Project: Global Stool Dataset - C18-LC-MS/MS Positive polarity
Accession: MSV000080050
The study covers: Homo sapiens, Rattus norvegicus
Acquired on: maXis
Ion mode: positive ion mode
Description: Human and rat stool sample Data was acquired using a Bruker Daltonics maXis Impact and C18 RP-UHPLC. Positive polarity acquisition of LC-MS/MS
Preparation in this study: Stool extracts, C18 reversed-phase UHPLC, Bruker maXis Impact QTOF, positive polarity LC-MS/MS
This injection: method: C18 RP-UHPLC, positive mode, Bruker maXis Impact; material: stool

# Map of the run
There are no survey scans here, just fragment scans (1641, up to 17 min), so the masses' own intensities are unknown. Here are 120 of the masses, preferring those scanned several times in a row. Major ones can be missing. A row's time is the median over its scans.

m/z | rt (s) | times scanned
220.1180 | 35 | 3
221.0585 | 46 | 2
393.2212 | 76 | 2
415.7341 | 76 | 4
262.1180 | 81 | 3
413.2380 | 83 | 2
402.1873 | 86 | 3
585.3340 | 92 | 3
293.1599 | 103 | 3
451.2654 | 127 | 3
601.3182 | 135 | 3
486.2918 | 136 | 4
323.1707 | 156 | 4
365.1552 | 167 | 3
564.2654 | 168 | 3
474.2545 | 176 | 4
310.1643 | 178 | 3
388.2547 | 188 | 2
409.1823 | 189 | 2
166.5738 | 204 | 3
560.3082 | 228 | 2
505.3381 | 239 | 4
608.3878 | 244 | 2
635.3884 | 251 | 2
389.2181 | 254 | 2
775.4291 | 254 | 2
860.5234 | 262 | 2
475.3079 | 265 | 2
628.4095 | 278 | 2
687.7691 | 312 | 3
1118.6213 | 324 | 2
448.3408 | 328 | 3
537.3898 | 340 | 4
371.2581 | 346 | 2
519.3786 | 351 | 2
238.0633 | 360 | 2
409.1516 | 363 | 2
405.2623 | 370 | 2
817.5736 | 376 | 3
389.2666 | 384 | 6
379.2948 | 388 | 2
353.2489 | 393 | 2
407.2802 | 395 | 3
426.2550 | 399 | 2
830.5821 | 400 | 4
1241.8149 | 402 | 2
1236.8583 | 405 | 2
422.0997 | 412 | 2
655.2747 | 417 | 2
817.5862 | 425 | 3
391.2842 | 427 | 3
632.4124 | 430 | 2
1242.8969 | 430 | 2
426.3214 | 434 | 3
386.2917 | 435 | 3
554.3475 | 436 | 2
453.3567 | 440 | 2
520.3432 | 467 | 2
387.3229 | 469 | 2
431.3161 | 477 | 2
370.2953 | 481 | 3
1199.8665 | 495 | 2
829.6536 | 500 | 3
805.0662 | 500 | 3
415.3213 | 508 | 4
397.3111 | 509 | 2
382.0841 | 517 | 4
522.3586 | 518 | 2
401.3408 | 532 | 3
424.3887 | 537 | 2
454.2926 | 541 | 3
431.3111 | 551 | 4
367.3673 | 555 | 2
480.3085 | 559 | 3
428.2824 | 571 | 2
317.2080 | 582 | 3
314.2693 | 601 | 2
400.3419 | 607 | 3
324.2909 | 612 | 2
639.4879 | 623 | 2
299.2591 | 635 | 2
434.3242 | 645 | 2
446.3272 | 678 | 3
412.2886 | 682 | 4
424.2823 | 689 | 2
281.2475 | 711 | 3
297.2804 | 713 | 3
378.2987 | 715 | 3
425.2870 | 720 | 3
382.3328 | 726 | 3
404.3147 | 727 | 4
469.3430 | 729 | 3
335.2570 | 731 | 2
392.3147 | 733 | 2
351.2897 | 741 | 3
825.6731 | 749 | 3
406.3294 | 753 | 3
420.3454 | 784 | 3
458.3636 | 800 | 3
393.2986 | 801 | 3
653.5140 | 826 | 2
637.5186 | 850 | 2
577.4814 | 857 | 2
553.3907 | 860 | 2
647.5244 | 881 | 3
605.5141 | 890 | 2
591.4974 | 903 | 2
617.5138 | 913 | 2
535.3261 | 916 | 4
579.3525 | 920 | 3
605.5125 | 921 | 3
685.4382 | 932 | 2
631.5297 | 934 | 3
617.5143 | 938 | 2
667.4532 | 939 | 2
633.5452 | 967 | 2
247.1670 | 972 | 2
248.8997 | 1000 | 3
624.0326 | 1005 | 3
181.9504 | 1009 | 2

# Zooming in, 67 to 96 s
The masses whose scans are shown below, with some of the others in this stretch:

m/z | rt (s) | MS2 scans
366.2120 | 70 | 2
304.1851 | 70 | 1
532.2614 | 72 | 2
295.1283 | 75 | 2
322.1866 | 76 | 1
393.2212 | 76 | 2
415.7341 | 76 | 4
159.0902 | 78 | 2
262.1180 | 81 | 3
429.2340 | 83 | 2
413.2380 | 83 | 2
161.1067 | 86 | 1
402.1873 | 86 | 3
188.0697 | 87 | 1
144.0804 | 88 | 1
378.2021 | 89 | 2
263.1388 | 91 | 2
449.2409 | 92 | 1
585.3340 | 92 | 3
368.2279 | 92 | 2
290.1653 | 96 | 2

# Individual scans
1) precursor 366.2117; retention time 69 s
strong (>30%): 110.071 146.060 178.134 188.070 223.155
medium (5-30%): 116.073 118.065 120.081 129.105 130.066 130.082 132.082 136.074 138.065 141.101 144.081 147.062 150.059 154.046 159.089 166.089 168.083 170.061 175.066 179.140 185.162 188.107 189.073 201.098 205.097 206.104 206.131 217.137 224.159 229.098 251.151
C17H28N5O4+; most likely C17H27N5O4 as [M+H]+. No structure assigned. This scan alone may not settle the call.
Assigned peaks: 251.151 C12H19N4O2+ | 223.155 C11H19N4O+ | 206.104 C9H12N5O+ | 205.097 C11H13N2O2+ | 201.098 C7H13N4O3+ | 188.107 C12H14NO+ | 188.070 C11H10NO2+ | 178.134 C10H16N3+ | 170.061 C11H8NO+ | 146.060 C9H8NO+ | 144.081 C10H10N+ | 138.065 C6H8N3O+ | 136.074 C8H10NO+ | 132.082 C9H10N+ | 130.066 C9H8N+ | 120.081 C8H10N+ | 118.065 C8H8N+ | 110.071 C5H8N3+
Chance of each structure for C17H27N5O4 [M+H]+: CC(C)CC(NC(=O)C(N)Cc1cnc[nH]1)C(=O)N1CCCC1C(=O)O: 0.32 | CCC(C)C(NC(=O)C(N)Cc1cnc[nH]1)C(=O)N1CCCC1C(=O)O: 0.12 | none of these: 0.56

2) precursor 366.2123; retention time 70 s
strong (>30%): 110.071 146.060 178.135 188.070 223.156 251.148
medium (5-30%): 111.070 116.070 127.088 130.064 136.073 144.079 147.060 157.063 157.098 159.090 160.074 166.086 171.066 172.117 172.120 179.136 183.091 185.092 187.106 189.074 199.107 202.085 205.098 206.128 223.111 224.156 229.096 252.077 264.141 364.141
Tentatively CC(C)CC(NC(=O)C(N)Cc1cnc[nH]1)C(=O)N1CCCC1C(=O)O or a related isomer (C17H27N5O4, [M+H]+). Class: Carboxylic acids and derivatives. This scan alone may not settle the call.
Assigned peaks: 251.148 C12H19N4O2+ | 223.156 C11H19N4O+ | 206.128 C11H16N3O+ | 205.098 C11H13N2O2+ | 199.107 C9H15N2O3+ | 188.070 C11H10NO2+ | 185.092 C8H13N2O3+ | 183.091 C12H11N2+ | 178.135 C10H16N3+ | 166.086 C9H12NO2+ | 159.090 C10H11N2+ | 157.098 C7H13N2O2+ | 146.060 C9H8NO+ | 130.064 C9H8N+ | 116.070 C5H10NO2+ | 110.071 C5H8N3+
Chance of each structure for C17H27N5O4 [M+H]+: CC(C)CC(NC(=O)C(N)Cc1cnc[nH]1)C(=O)N1CCCC1C(=O)O: 0.36 | CCC(C)C(NC(=O)C(N)Cc1cnc[nH]1)C(=O)N1CCCC1C(=O)O: 0.13 | none of these: 0.51

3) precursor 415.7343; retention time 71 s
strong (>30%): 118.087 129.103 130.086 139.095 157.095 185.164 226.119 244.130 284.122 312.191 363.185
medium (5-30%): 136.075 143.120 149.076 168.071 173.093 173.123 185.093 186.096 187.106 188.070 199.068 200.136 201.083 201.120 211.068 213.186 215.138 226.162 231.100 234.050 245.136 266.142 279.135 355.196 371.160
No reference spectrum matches. Formula: undetermined. Fragments with one fitting formula: 129.103 C6H13N2O+, 118.087 C5H12NO2+.

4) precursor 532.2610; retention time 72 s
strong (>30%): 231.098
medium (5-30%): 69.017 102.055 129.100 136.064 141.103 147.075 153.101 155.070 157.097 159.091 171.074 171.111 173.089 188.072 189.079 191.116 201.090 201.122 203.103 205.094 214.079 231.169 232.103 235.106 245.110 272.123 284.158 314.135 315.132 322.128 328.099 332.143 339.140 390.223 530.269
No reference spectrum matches. Formula: undetermined. Fragments with one fitting formula: 147.075 C5H11N2O3+, 141.103 C7H13N2O+, 102.055 C4H8NO2+.

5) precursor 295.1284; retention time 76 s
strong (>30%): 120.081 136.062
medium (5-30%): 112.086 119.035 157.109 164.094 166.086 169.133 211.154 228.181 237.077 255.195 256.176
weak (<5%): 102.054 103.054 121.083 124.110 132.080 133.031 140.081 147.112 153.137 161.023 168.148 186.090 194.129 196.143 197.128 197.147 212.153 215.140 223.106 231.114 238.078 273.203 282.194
Tentatively Glutamylphenylalanine, NC(CCC(=O)NC(Cc1ccccc1)C(=O)O)C(=O)O or a related isomer (C14H18N2O5, [M+H]+). Class: Carboxylic acids and derivatives. This scan alone may not settle the call.
Assigned peaks: 237.077 C12H13O5+ (loss of C2H6N2) | 186.090 C12H12NO+ | 166.086 C9H12NO2+ | 136.062 C4H10NO4+ | 120.081 C8H10N+ | 119.035 C4H7O4+
Chance of each structure for C14H18N2O5 [M+H]+: Glutamylphenylalanine, NC(CCC(=O)NC(Cc1ccccc1)C(=O)O)C(=O)O: 0.37 | none of these: 0.63

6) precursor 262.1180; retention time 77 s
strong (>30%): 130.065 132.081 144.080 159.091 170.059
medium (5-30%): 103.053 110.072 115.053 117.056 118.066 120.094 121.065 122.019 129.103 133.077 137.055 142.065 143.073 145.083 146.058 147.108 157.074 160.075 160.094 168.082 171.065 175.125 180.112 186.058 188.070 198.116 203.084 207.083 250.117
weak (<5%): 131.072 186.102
Likely Trp-gly, NC(Cc1c[nH]c2ccccc12)C(=O)NCC(=O)O or a close isomer (C13H15N3O3, [M+H]+). Class: Carboxylic acids and derivatives.
Assigned peaks: 188.070 C11H10NO2+ (loss of C2H6N2O) | 186.102 C11H12N3+ (loss of C2H4O3) | 180.112 C9H14N3O+ (loss of C4H2O2) | 170.059 C11H8NO+ (loss of C2H8N2O2) | 168.082 C12H10N+ (loss of CH6N2O3) | 160.075 C10H10NO+ | 159.091 C10H11N2+ | 144.080 C10H10N+ | 142.065 C10H8N+ | 133.077 C8H9N2+ | 132.081 C9H10N+ | 131.072 C6H11O3+ | 130.065 C9H8N+ | 121.065 C8H9O+ | 118.066 C8H8N+ | 117.056 C5H9O3+ | 115.053 C9H7+ | 110.072 C5H8N3+ | 103.053 C8H7+

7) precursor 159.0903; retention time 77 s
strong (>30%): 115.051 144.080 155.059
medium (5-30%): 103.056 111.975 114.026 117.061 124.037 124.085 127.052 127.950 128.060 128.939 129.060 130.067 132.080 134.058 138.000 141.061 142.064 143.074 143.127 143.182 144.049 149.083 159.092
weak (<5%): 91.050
Ion formula probably C10H11N2+. This scan alone may not settle the call. Much of the strong signal is not assigned to this ion.

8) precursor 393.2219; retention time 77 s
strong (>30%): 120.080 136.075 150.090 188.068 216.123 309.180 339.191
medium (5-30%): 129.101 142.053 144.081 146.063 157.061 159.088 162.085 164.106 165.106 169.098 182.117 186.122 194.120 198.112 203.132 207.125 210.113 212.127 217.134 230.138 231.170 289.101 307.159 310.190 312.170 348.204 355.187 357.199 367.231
C17H33N2O8+; most likely C17H32N2O8 as [M+H]+. No structure assigned. Class: Carboxylic acids and derivatives. This scan alone may not settle the call.
Assigned peaks: 357.199 C17H29N2O6+ (loss of 2 H2O) | 339.191 C17H27N2O5+ (loss of 3 H2O) | 309.180 C16H25N2O4+ | 231.170 C11H23N2O3+ | 230.138 C11H20NO4+ | 216.123 C10H18NO4+ | 212.127 C11H18NO3+ | 210.113 C11H16NO3+ | 198.112 C10H16NO3+ | 182.117 C10H16NO2+ | 169.098 C8H13N2O2+ | 164.106 C10H14NO+ | 157.061 C6H9N2O3+ | 150.090 C9H12NO+ | 144.081 C10H10N+ | 136.075 C8H10NO+ | 129.101 C6H13N2O+ | 120.080 C8H10N+

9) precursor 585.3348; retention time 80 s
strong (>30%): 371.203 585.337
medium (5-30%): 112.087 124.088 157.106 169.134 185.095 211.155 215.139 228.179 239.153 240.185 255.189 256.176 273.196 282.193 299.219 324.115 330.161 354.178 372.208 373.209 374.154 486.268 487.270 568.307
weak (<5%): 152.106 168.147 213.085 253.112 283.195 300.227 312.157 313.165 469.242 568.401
C25H45N8O8+; most likely C25H44N8O8 as [M+H]+. No structure assigned. Class: Polypeptides.
Assigned peaks: 585.337 C25H45N8O8+ (precursor) | 568.307 C25H42N7O8+ (loss of NH3) | 486.268 C20H36N7O7+ (loss of C5H9NO) | 374.154 C15H24N3O8+ | 354.178 C15H24N5O5+ | 330.161 C9H24N5O8+ | 324.115 C9H18N5O8+ | 300.227 C15H30N3O3+ | 273.196 C17H25N2O+ | 256.176 C11H22N5O2+ | 239.153 C16H19N2+ | 215.139 C10H19N2O3+ | 211.155 C10H19N4O+ | 185.095 C13H13O+ | 169.134 C9H17N2O+ | 152.106 C9H14NO+ | 124.088 C6H10N3+ | 112.087 C5H10N3+
Chance of each structure for C25H44N8O8 [M+H]+: CC(C)C(NC(=O)C1CCCN1C(=O)C(CC(=O)O)NC(=O)C(NC(=O)C(N)CCCNC(=N)N)C(C)C)C(=O)O (in silico): 0.17 | none of these: 0.83

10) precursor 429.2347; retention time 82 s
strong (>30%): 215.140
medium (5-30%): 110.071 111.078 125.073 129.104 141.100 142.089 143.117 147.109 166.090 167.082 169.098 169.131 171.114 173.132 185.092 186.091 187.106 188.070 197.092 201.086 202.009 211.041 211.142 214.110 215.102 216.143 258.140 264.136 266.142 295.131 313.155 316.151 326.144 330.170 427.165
C19H33N4O7+; most likely C19H32N4O7 as [M+H]+. No structure assigned. Class: Polypeptides. This scan alone may not settle the call.
Assigned peaks: 313.155 C18H21N2O3+ | 215.140 C10H19N2O3+ | 215.102 C9H15N2O4+ | 211.142 C11H19N2O2+ | 202.009 C5H4N3O6+ | 201.086 C8H13N2O4+ | 197.092 C9H13N2O3+ | 188.070 C11H10NO2+ | 187.106 C8H15N2O3+ | 186.091 C12H12NO+ | 185.092 C8H13N2O3+ | 173.132 C13H17+ | 171.114 C8H15N2O2+ | 169.098 C8H13N2O2+ | 167.082 C8H11N2O2+ | 143.117 C7H15N2O+ | 129.104 C6H13N2O+ | 110.071 C5H8N3+
Chance of each structure for C19H32N4O7 [M+H]+: CC(C)C(N)C(=O)NC(CC(=O)O)C(=O)N1CCCC1C(=O)NC(C(=O)O)C(C)C (in silico): 0.11 | none of these: 0.89

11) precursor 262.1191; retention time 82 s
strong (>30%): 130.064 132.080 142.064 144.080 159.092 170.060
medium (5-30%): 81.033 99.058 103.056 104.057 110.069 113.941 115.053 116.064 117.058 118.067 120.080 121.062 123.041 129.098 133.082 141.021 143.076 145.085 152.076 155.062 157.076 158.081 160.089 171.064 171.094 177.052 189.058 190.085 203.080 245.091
C13H15N3O3, [M+H]+: Trp-gly or an isomer (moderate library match). NC(Cc1c[nH]c2ccccc12)C(=O)NCC(=O)O.
Assigned peaks: 245.091 C13H13N2O3+ (loss of NH3) | 203.080 C11H11N2O2+ (loss of C2H5NO) | 170.060 C11H8NO+ (loss of C2H8N2O2) | 159.092 C10H11N2+ | 158.081 C7H12NO3+ | 157.076 C10H9N2+ | 144.080 C10H10N+ | 142.064 C10H8N+ | 132.080 C9H10N+ | 130.064 C9H8N+ | 115.053 C9H7+

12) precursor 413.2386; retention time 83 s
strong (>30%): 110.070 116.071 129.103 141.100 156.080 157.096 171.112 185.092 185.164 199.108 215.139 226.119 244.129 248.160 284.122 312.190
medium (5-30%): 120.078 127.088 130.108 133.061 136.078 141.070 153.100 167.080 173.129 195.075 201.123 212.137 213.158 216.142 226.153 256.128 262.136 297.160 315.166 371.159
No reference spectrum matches. Formula: undetermined. Fragments with one fitting formula: 141.070 C11H9+, 129.103 C6H13N2O+, 127.088 C6H11N2O+, 116.071 C5H10NO2+.

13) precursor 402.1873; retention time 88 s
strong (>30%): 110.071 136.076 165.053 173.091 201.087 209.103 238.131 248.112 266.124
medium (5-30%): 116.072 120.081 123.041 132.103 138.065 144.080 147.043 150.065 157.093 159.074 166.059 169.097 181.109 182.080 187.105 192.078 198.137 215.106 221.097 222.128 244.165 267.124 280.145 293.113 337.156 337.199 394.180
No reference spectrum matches. Candidate ion formulas, none certain: C17H28N3O8+, score 0.09. Fragments with one fitting formula: 120.081 C8H10N+. Commonly read as 120.081 (phenylalanine immonium), though other structures fit.

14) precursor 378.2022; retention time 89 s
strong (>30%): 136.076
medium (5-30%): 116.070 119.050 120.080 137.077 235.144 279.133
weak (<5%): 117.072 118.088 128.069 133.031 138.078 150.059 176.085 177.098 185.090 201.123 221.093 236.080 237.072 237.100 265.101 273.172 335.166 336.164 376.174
Likely Tyr-Val-Pro, CC(C)C(NC(=O)C(N)Cc1ccc(O)cc1)C(=O)N1CCCC1C(=O)O or a close isomer (C19H27N3O5, [M+H]+).
Assigned peaks: 279.133 C14H19N2O4+ (loss of C5H9NO) | 235.144 C13H19N2O2+ | 136.076 C8H10NO+ | 120.080 C8H10N+ | 119.050 C8H7O+ | 116.070 C5H10NO2+

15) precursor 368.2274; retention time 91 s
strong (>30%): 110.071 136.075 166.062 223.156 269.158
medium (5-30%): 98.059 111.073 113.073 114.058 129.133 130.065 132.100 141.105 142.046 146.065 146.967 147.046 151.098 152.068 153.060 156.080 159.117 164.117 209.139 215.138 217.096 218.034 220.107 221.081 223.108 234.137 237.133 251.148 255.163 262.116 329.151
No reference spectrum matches. Formula: undetermined. Fragments with one fitting formula: 159.117 C12H15+, 130.065 C9H8N+.

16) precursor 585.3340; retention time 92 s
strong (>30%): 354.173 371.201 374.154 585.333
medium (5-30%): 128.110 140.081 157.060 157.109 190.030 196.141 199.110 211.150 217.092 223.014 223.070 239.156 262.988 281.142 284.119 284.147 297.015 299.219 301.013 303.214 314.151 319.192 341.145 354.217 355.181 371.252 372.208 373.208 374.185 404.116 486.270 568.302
C25H45N8O8+; most likely C25H44N8O8 as [M+H]+. No structure assigned. This scan alone may not settle the call.
Assigned peaks: 585.333 C25H45N8O8+ (precursor) | 374.154 C15H24N3O8+ | 372.208 C12H30N5O8+ | 354.173 C10H24N7O7+ | 341.145 C14H21N4O6+ | 196.141 C5H18N5O3+ | 157.109 C6H13N4O+ | 157.060 C6H9N2O3+
Chance of each structure for C25H44N8O8 [M+H]+: CC(C)C(NC(=O)C1CCCN1C(=O)C(CC(=O)O)NC(=O)C(NC(=O)C(N)CCCNC(=N)N)C(C)C)C(=O)O (in silico): 0.14 | none of these: 0.86

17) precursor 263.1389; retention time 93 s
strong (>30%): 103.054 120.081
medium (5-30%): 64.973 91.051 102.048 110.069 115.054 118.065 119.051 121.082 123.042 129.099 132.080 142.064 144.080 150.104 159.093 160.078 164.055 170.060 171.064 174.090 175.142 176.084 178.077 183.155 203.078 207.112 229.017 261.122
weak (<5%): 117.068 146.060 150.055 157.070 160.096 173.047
C14H19N2O3+; most likely C14H18N2O3 as [M+H]+. No structure assigned. This scan alone may not settle the call.
Assigned peaks: 207.112 C11H15N2O2+ (loss of C3H4O) | 174.090 C11H12NO+ (loss of C3H7NO2) | 170.060 C11H8NO+ | 159.093 C10H11N2+ | 150.055 C8H8NO2+ | 146.060 C9H8NO+ | 144.080 C10H10N+ | 142.064 C10H8N+ | 132.080 C9H10N+ | 120.081 C8H10N+ | 118.065 C8H8N+ | 115.054 C9H7+ | 103.054 C8H7+ | 91.051 C2H7N2O2+

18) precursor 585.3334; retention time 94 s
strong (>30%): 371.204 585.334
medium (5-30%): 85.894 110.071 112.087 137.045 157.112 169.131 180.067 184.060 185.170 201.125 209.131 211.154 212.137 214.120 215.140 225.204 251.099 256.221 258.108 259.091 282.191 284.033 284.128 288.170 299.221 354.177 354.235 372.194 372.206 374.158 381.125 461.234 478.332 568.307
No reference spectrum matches. Formula: undetermined. Losses from the precursor: NH3 to 568.307.

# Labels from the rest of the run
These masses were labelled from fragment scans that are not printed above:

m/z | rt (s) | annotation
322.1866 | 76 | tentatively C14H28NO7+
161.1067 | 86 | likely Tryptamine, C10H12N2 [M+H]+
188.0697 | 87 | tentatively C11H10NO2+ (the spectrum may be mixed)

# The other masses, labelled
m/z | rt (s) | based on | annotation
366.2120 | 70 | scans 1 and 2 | tentatively CC(C)CC(NC(=O)C(N)Cc1cnc[nH]1)C(=O)N1CCCC1C(=O)O or an isomer, C17H27N5O4 [M+H]+
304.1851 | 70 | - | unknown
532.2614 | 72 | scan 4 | unknown
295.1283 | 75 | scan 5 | tentatively Glutamylphenylalanine or an isomer, C14H18N2O5 [M+H]+
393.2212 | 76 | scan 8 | probably C17H32N2O8 [M+H]+
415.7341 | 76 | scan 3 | unknown
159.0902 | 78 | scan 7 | tentatively C10H11N2+ (the spectrum may be mixed)
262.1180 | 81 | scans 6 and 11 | likely Trp-gly or an isomer, C13H15N3O3 [M+H]+
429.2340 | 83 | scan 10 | probably C19H32N4O7 [M+H]+
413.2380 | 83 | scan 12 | unknown
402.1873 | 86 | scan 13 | unknown
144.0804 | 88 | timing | probably [M+H-NH3]+ of the molecule that gives 161.1067 (likely Tryptamine)
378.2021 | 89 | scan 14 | likely Tyr-Val-Pro or an isomer, C19H27N3O5 [M+H]+
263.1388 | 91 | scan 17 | probably C14H18N2O3 [M+H]+
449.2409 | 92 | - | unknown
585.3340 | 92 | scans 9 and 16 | probably C25H44N8O8 [M+H]+
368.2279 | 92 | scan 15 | unknown
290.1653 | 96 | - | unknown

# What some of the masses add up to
- At 86 s, 2 masses probably come from one molecule, likely Tryptamine (C10H12N2): 161.1067 [M+H]+ and 144.0804 [M+H-NH3]+.